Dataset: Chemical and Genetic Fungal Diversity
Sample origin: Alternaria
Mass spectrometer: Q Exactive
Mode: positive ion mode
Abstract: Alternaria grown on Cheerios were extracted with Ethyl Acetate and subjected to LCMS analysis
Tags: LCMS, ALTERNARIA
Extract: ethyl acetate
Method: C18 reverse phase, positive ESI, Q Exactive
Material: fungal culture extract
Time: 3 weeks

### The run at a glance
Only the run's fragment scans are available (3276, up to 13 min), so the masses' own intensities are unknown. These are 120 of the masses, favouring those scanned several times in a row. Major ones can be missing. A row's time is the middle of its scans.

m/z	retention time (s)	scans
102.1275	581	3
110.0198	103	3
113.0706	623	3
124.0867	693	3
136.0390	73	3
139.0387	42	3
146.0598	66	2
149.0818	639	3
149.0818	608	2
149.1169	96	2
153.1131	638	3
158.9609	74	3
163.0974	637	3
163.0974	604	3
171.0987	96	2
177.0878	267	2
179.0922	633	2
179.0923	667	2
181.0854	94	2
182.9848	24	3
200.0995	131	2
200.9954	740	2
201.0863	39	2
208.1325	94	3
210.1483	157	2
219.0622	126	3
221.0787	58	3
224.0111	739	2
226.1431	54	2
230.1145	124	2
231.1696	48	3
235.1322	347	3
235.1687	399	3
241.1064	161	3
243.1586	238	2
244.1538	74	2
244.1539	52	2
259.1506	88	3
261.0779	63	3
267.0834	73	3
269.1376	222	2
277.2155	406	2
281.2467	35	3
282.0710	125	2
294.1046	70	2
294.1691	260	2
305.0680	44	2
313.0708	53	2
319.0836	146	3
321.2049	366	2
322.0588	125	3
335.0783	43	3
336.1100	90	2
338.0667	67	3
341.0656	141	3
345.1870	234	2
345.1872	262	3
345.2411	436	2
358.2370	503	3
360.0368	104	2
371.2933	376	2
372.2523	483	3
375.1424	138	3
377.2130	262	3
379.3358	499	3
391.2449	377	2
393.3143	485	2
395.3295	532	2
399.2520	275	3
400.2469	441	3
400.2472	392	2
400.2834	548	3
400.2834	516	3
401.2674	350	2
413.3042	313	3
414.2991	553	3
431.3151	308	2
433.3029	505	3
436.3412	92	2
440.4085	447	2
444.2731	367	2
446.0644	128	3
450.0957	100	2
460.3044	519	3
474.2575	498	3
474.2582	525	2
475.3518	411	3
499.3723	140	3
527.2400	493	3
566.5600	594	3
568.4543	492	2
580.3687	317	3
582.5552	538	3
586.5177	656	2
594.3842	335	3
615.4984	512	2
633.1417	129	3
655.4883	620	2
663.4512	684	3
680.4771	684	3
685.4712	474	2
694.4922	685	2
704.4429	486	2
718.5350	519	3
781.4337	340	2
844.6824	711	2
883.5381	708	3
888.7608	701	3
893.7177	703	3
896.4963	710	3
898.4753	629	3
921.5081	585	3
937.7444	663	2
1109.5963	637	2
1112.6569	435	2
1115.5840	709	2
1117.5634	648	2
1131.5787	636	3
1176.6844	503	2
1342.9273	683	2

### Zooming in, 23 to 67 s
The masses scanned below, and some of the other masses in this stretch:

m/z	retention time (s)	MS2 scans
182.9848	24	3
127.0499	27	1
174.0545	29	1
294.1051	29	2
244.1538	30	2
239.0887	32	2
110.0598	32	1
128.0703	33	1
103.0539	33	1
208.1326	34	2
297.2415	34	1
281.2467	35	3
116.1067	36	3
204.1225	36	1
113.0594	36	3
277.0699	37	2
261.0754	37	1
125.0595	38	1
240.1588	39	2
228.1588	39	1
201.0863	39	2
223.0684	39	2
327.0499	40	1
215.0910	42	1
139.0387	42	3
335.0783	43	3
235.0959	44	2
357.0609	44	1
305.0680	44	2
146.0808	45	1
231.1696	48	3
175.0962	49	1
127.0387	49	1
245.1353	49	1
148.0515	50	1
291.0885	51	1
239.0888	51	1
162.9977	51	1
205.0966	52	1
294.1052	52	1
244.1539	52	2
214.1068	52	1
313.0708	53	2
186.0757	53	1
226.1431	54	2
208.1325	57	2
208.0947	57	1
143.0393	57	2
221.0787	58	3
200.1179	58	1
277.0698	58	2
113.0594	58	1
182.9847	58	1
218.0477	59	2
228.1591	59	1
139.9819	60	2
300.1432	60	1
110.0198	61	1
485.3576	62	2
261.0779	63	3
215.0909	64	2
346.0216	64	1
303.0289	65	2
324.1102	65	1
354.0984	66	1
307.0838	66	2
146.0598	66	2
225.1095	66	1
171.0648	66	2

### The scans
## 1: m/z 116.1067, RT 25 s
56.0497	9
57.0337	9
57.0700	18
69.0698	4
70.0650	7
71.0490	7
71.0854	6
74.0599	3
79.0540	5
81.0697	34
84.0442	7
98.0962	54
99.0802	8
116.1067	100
Ion formula C6H14NO+; adduct and structure open.
Fragment ions: 56.0497 C3H6N+ (C3H8O lost); 57.0337 C3H5O+ (C3H9N lost); 57.0700 C4H9+ (C2H5NO lost); 69.0698 C5H9+ (CH5NO lost); 70.0650 C4H8N+ (C2H6O lost); 71.0490 C4H7O+ (C2H7N lost); 71.0854 C5H11+ (CH3NO lost); 74.0599 C3H8NO+ (C3H6 lost); 81.0697 C6H9+ (H2O + NH3 lost); 98.0962 C6H12N+ (H2O lost); 99.0802 C6H11O+ (NH3 lost); 116.1067 precursor

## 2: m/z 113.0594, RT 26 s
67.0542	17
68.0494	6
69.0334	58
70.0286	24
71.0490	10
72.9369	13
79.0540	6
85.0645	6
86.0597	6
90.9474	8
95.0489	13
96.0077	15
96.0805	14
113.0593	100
Ion formula C6H9O2+; adduct and structure open.
Possible structures for C6H10O3 [M+H-H2O]+ (probability): (Hydroxyethyl)methacrylate, C=C(C)C(=O)OCCO, p=0.14; other, p=0.86
Fragment ions: 67.0542 C5H7+ (CH2O2 lost); 69.0334 C4H5O+ (C2H4O lost); 71.0490 C4H7O+ (C2H2O lost); 85.0645 C5H9O+ (CO lost); 95.0489 C6H7O+ (H2O lost); 113.0593 precursor

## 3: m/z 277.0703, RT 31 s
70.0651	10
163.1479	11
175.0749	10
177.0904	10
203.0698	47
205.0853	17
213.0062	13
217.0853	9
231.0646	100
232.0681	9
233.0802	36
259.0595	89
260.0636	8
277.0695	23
C14H13O6+ fits the precursor's mass; [M+H]+ of C14H12O6. Structure not assigned.
Fragment ions: 175.0749 C11H11O2+; 177.0904 C11H13O2+ (C3O4 lost); 203.0698 C12H11O3+ (C2H2O3 lost); 205.0853 C12H13O3+ (C2O3 lost); 231.0646 C13H11O4+ (CH2O2 lost); 233.0802 C13H13O4+ (CO2 lost); 259.0595 C14H11O5+ (H2O lost); 277.0695 precursor

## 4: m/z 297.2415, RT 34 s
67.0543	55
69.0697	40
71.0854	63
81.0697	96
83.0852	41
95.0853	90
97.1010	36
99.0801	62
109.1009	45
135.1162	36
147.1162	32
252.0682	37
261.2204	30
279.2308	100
Ion formula C18H33O3+; adduct and structure open.
Fragment ions: 67.0543 C5H7+; 69.0697 C5H9+; 71.0854 C5H11+; 81.0697 C6H9+; 83.0852 C6H11+; 95.0853 C7H11+; 97.1010 C7H13+; 99.0801 C6H11O+; 109.1009 C8H13+; 135.1162 C10H15+; 147.1162 C11H15+; 261.2204 C18H29O+ (2 H2O lost); 279.2308 C18H31O2+ (H2O lost)

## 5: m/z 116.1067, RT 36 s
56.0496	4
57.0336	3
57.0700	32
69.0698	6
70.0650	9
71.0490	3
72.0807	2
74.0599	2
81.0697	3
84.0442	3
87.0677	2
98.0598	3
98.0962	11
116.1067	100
Ion formula C6H14NO+; adduct and structure open. May be an in-source fragment.
Fragment ions: 56.0496 C3H6N+ (C3H8O lost); 57.0336 C3H5O+ (C3H9N lost); 57.0700 C4H9+ (C2H5NO lost); 69.0698 C5H9+ (CH5NO lost); 70.0650 C4H8N+ (C2H6O lost); 71.0490 C4H7O+ (C2H7N lost); 72.0807 C4H10N+ (C2H4O lost); 74.0599 C3H8NO+ (C3H6 lost); 81.0697 C6H9+ (H2O + NH3 lost); 98.0962 C6H12N+ (H2O lost); 116.1067 precursor

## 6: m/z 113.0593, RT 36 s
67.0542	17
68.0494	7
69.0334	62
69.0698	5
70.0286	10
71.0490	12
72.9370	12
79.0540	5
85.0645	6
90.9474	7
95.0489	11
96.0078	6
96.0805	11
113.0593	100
Ion formula C6H9O2+; adduct and structure open.
Possible structures for C6H10O3 [M+H-H2O]+ (probability): (Hydroxyethyl)methacrylate, C=C(C)C(=O)OCCO, p=0.14; other, p=0.86
Fragment ions: 67.0542 C5H7+ (CH2O2 lost); 69.0334 C4H5O+ (C2H4O lost); 69.0698 C5H9+ (CO2 lost); 71.0490 C4H7O+ (C2H2O lost); 85.0645 C5H9O+ (CO lost); 95.0489 C6H7O+ (H2O lost); 113.0593 precursor

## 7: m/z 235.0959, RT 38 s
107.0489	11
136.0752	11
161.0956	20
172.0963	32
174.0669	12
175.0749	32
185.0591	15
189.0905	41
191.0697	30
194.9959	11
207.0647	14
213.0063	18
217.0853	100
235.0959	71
C13H15O4+; most likely C13H14O4 as [M+H]+. No structure assigned.
Fragment ions: 107.0489 C7H7O+; 161.0956 C11H13O+ (C2H2O3 lost); 174.0669 C11H10O2+•; 175.0749 C11H11O2+ (C2H4O2 lost); 185.0591 C12H9O2+; 189.0905 C12H13O2+ (CH2O2 lost); 191.0697 C11H11O3+ (C2H4O lost); 207.0647 C11H11O4+ (C2H4 lost); 217.0853 C13H13O3+ (H2O lost); 235.0959 precursor

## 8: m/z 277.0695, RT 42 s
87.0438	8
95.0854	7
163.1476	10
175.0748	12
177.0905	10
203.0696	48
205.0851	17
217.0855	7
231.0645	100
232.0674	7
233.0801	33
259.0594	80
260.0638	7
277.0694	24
C14H13O6+; most likely C14H12O6 as [M+H]+. No structure assigned.
Fragment ions: 87.0438 C4H7O2+; 175.0748 C11H11O2+; 177.0905 C11H13O2+ (C3O4 lost); 203.0696 C12H11O3+ (C2H2O3 lost); 205.0851 C12H13O3+ (C2O3 lost); 231.0645 C13H11O4+ (CH2O2 lost); 233.0801 C13H13O4+ (CO2 lost); 259.0594 C14H11O5+ (H2O lost); 277.0694 precursor

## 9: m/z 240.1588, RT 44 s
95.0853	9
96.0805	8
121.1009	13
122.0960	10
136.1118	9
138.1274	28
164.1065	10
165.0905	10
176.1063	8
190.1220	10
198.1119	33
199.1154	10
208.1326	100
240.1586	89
Ion formula C13H22NO3+; adduct and structure open.
Fragment ions: 95.0853 C7H11+; 96.0805 C6H10N+; 121.1009 C9H13+; 122.0960 C8H12N+; 136.1118 C9H14N+; 138.1274 C9H16N+; 164.1065 C10H14NO+ (C3H8O2 lost); 165.0905 C10H13O2+ (C3H9NO lost); 176.1063 C11H14NO+; 190.1220 C12H16NO+; 198.1119 C10H16NO3+ (C3H6 lost); 208.1326 C12H18NO2+ (CH4O lost); 240.1586 precursor

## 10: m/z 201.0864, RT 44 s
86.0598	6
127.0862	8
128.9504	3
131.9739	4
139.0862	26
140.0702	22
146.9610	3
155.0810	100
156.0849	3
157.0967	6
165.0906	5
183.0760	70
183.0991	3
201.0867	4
C8H13N2O4+; most likely C8H12N2O4 as [M+H]+. No structure assigned.
Fragment ions: 86.0598 C4H8NO+; 127.0862 C6H11N2O+ (C2H2O3 lost); 139.0862 C7H11N2O+ (CH2O3 lost); 140.0702 C7H10NO2+ (CH3NO2 lost); 155.0810 C7H11N2O2+ (CH2O2 lost); 157.0967 C7H13N2O2+ (CO2 lost); 183.0760 C8H11N2O3+ (H2O lost); 201.0867 precursor

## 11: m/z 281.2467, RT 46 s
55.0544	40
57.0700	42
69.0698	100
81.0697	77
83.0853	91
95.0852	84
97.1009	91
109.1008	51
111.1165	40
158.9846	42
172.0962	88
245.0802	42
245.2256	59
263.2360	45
Ion formula C18H33O2+; adduct and structure open.
Fragment ions: 55.0544 C4H7+; 57.0700 C4H9+; 69.0698 C5H9+; 81.0697 C6H9+; 83.0853 C6H11+; 95.0852 C7H11+; 97.1009 C7H13+; 109.1008 C8H13+; 111.1165 C8H15+; 245.2256 C18H29+ (2 H2O lost); 263.2360 C18H31O+ (H2O lost)

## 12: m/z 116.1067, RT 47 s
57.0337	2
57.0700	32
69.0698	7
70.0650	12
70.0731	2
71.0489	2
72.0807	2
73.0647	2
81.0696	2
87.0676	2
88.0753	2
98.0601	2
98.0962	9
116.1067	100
Ion formula C6H14NO+; adduct and structure open.
Fragment ions: 57.0337 C3H5O+ (C3H9N lost); 57.0700 C4H9+ (C2H5NO lost); 69.0698 C5H9+ (CH5NO lost); 70.0650 C4H8N+ (C2H6O lost); 71.0489 C4H7O+ (C2H7N lost); 72.0807 C4H10N+ (C2H4O lost); 73.0647 C4H9O+ (C2H5N lost); 81.0696 C6H9+ (H2O + NH3 lost); 88.0753 C4H10NO+ (C2H4 lost); 98.0962 C6H12N+ (H2O lost); 116.1067 precursor

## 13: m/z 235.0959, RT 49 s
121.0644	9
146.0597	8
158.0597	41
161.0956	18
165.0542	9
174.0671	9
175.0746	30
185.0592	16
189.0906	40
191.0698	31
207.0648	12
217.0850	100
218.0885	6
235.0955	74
C13H15O4+; most likely C13H14O4 as [M+H]+. No structure assigned.
Fragment ions: 121.0644 C8H9O+; 161.0956 C11H13O+ (C2H2O3 lost); 165.0542 C9H9O3+ (C4H6O lost); 175.0746 C11H11O2+ (C2H4O2 lost); 185.0592 C12H9O2+; 189.0906 C12H13O2+ (CH2O2 lost); 191.0698 C11H11O3+ (C2H4O lost); 207.0648 C11H11O4+ (C2H4 lost); 217.0850 C13H13O3+ (H2O lost); 235.0955 precursor

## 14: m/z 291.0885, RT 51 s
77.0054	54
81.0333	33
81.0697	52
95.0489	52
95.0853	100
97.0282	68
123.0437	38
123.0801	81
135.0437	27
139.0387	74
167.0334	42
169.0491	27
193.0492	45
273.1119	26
C12H19O6S+; most likely C12H18O6S as [M+H]+. No structure assigned.
Fragment ions: 77.0054 C2H5OS+; 81.0333 C5H5O+; 81.0697 C6H9+; 95.0489 C6H7O+; 95.0853 C7H11+; 97.0282 C5H5O2+; 123.0437 C7H7O2+; 123.0801 C8H11O+; 135.0437 C8H7O2+; 139.0387 C7H7O3+; 167.0334 C8H7O4+; 169.0491 C8H9O4+; 193.0492 C10H9O4+

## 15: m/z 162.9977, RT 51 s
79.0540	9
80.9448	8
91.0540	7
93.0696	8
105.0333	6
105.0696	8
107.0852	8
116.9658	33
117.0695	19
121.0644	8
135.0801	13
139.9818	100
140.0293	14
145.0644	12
Reads as inorganic or metal-containing ion. A better scan would help confirm this.

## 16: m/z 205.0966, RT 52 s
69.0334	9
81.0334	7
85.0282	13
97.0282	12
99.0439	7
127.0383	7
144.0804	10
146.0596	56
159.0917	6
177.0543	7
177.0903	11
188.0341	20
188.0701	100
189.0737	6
[M+H]+ of C11H12N2O2, probably Tryptophan, NC(Cc1c[nH]c2ccccc12)C(=O)O.
Possible structures for C11H12N2O2 [M+H]+ (probability): Tryptophan, NC(Cc1c[nH]c2ccccc12)C(=O)O, p=0.85; other, p=0.15
Fragment ions: 69.0334 C4H5O+; 81.0334 C5H5O+; 85.0282 C4H5O2+; 97.0282 C5H5O2+; 99.0439 C5H7O2+; 144.0804 C10H10N+ (CH3NO2 lost); 146.0596 C9H8NO+ (C2H5NO lost); 159.0917 C10H11N2+ tryptophan immonium; 188.0701 C11H10NO2+ (NH3 lost)

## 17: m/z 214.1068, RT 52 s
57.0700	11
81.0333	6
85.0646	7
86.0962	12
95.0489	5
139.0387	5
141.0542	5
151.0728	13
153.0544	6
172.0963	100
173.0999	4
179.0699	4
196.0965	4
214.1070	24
Ion formula C10H16NO4+; adduct and structure open.
Fragment ions: 57.0700 C4H9+; 81.0333 C5H5O+; 85.0646 C5H9O+; 95.0489 C6H7O+; 139.0387 C7H7O3+ (C3H9NO lost); 141.0542 C7H9O3+ (C3H7NO lost); 153.0544 C8H9O3+ (C2H7NO lost); 172.0963 C8H14NO3+ (C2H2O lost); 179.0699 C10H11O3+ (H2O + NH3 lost); 196.0965 C10H14NO3+ (H2O lost); 214.1070 precursor

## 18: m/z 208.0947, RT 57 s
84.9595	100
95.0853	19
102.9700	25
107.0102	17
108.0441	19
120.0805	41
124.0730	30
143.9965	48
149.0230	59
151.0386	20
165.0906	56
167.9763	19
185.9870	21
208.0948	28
Tentative composition C9H15NNaO3+. The call may need more than this one scan.

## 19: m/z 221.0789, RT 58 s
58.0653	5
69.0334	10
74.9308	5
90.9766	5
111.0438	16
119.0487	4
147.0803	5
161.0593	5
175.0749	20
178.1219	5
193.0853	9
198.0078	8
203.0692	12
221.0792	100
Ion formula C12H13O4+; adduct and structure open.
Fragment ions: 69.0334 C4H5O+; 111.0438 C6H7O2+; 119.0487 C8H7O+; 147.0803 C10H11O+ (C2H2O3 lost); 161.0593 C10H9O2+ (C2H4O2 lost); 175.0749 C11H11O2+ (CH2O2 lost); 193.0853 C11H13O3+ (CO lost); 203.0692 C12H11O3+ (H2O lost); 221.0792 precursor

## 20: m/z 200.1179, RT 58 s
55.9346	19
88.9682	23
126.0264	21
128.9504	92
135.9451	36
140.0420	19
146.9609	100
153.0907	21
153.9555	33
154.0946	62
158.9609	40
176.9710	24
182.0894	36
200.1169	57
Not annotated.

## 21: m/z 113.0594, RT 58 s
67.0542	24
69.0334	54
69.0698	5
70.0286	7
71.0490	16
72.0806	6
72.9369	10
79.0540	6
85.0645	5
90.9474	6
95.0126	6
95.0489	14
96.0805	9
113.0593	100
Ion formula C6H9O2+; adduct and structure open.
Possible structures for C6H10O3 [M+H-H2O]+ (probability): (Hydroxyethyl)methacrylate, C=C(C)C(=O)OCCO, p=0.14; other, p=0.86
Fragment ions: 67.0542 C5H7+ (CH2O2 lost); 69.0334 C4H5O+ (C2H4O lost); 69.0698 C5H9+ (CO2 lost); 71.0490 C4H7O+ (C2H2O lost); 85.0645 C5H9O+ (CO lost); 95.0489 C6H7O+ (H2O lost); 113.0593 precursor

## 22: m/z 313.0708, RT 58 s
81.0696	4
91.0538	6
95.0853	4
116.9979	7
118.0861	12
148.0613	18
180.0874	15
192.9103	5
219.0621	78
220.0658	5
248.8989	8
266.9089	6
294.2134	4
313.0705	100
Elutes with scan 14, and the two masses fit one molecule, C12H18O6S, as [M+H]+ there and [M+Na]+ here. The ion is then C12H18NaO6S+.
Fragment ions: 81.0696 C6H9+; 91.0538 C7H7+; 95.0853 C7H11+; 116.9979 C2H6NaO2S+; 219.0621 C10H12NaO4+ (C2H6O2S lost); 313.0705 precursor

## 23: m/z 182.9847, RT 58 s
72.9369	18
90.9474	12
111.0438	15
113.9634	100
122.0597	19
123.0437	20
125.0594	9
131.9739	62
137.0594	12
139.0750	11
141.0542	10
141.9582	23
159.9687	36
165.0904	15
Likely iron adduct ion: FeC5H7N2O2+. A better scan would help confirm this.

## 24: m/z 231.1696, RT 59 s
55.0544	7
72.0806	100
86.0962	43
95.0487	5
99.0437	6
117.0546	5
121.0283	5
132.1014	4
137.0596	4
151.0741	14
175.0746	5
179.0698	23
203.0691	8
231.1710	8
C11H23N2O3+; most likely C11H22N2O3 as [M+H]+. No structure assigned.
Possible structures for C11H22N2O3 [M+H]+ (probability): Valylleucine, CC(C)CC(NC(=O)C(N)C(C)C)C(=O)O, p=0.14; ValylIsoleucine, CCC(C)C(NC(=O)C(N)C(C)C)C(=O)O, p=0.06; other, p=0.80
Fragment ions: 55.0544 C4H7+; 72.0806 C4H10N+; 86.0962 C5H12N+; 95.0487 C6H7O+; 99.0437 C5H7O2+; 117.0546 C5H9O3+; 121.0283 C7H5O2+; 132.1014 C6H14NO2+ (C5H9NO lost); 231.1710 precursor

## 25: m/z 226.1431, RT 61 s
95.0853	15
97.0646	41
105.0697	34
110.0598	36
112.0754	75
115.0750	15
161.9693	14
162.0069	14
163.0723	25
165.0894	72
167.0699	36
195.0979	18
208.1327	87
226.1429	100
Ion formula C12H20NO3+; adduct and structure open.
Fragment ions: 95.0853 C7H11+; 97.0646 C6H9O+; 105.0697 C8H9+; 110.0598 C6H8NO+; 112.0754 C6H10NO+; 115.0750 C6H11O2+; 167.0699 C9H11O3+ (C3H9N lost); 208.1327 C12H18NO2+ (H2O lost); 226.1429 precursor

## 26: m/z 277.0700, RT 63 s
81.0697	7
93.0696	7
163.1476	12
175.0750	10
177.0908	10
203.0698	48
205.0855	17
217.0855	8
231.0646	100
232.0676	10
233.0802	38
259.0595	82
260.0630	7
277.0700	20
C14H13O6+; most likely C14H12O6 as [M+H]+. No structure assigned.
Fragment ions: 81.0697 C6H9+; 93.0696 C7H9+; 175.0750 C11H11O2+; 177.0908 C11H13O2+ (C3O4 lost); 203.0698 C12H11O3+ (C2H2O3 lost); 205.0855 C12H13O3+ (C2O3 lost); 231.0646 C13H11O4+ (CH2O2 lost); 233.0802 C13H13O4+ (CO2 lost); 259.0595 C14H11O5+ (H2O lost); 277.0700 precursor

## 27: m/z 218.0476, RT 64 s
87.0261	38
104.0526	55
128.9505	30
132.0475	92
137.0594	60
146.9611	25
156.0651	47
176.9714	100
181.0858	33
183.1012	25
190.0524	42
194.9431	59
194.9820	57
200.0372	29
Tentative composition C8H12NO4S+. A better scan would help confirm this.
Fragment ions: 87.0261 C4H7S+; 104.0526 C4H10NS+; 132.0475 C5H10NOS+ (C3H2O3 lost); 137.0594 C8H9O2+ (H3NO2S lost); 146.9611 C3HNO4S+•; 156.0651 C7H10NO3+ (CH2OS lost); 190.0524 C7H12NO3S+ (CO lost); 200.0372 C8H10NO3S+ (H2O lost)

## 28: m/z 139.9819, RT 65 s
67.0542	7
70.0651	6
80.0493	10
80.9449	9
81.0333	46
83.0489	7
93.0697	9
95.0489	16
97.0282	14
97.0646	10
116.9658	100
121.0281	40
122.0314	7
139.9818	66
No annotation.

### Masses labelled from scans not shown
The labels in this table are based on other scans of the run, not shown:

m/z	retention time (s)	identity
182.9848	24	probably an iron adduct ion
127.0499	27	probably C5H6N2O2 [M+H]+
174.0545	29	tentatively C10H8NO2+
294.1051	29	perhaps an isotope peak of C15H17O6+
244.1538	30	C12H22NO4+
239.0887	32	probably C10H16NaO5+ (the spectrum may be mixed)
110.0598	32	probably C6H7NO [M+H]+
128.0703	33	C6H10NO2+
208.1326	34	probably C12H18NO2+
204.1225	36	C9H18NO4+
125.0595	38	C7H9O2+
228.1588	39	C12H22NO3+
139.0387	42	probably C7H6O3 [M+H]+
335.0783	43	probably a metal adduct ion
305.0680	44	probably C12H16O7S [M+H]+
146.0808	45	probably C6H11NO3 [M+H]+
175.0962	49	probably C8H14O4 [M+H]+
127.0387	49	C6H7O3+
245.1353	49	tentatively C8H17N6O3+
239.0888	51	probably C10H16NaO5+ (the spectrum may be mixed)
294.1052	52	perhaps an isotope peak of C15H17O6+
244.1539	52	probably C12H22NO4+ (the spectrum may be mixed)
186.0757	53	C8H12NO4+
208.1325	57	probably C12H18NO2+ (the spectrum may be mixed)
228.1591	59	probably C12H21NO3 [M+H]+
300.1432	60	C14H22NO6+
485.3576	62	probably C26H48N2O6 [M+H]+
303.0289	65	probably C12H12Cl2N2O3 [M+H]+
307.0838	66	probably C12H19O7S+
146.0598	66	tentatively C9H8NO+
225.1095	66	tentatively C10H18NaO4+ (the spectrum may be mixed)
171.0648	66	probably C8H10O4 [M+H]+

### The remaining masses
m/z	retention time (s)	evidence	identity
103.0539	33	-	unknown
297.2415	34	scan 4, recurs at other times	C18H33O3+ (perhaps background, or a peak's tail)
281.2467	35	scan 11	C18H33O2+
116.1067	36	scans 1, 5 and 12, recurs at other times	C6H14NO+ (perhaps background, or a peak's tail)
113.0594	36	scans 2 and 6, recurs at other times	C6H9O2+ (perhaps background, or a peak's tail)
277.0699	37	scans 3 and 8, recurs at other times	probably C14H12O6 [M+H]+ (perhaps background, or a peak's tail)
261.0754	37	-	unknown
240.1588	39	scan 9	C13H22NO3+
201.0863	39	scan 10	probably C8H12N2O4 [M+H]+
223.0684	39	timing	probably [M+Na]+ of the molecule that gives 201.0863 (C8H12N2O4)
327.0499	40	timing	probably [M+Na]+ of the molecule that gives 305.0680 (C12H16O7S)
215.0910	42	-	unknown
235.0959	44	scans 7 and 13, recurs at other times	probably C13H14O4 [M+H]+ (perhaps background, or a peak's tail)
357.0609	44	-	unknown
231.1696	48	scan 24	probably C11H22N2O3 [M+H]+
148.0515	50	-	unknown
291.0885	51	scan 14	probably C12H18O6S [M+H]+
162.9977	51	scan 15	probably an inorganic or metal-containing ion
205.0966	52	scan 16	likely Tryptophan, C11H12N2O2 [M+H]+
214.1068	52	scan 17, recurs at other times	C10H16NO4+ (perhaps background, or a peak's tail)
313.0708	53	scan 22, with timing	probably [M+Na]+ of the molecule that gives 291.0885 (C12H18O6S)
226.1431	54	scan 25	C12H20NO3+
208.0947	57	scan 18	tentatively C9H15NNaO3+
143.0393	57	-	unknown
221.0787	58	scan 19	C12H13O4+
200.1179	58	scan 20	unknown
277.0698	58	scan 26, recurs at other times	probably C14H12O6 [M+H]+ (perhaps background, or a peak's tail)
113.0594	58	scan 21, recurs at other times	C6H9O2+ (perhaps background, or a peak's tail)
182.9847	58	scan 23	probably an iron adduct ion
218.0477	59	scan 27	tentatively C8H12NO4S+
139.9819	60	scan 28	unknown
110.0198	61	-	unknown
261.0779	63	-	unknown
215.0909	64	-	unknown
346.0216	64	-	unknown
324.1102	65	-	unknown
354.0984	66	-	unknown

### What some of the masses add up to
- At 39 s, 2 masses probably come from one molecule, C8H12N2O4: 201.0863 [M+H]+ and 223.0684 [M+Na]+.
- At 44 s, 2 masses probably come from one molecule, C12H16O7S: 305.0680 [M+H]+ and 327.0499 [M+Na]+.
- At 51 s, 2 masses probably come from one molecule, C12H18O6S: 291.0885 [M+H]+ and 313.0708 [M+Na]+.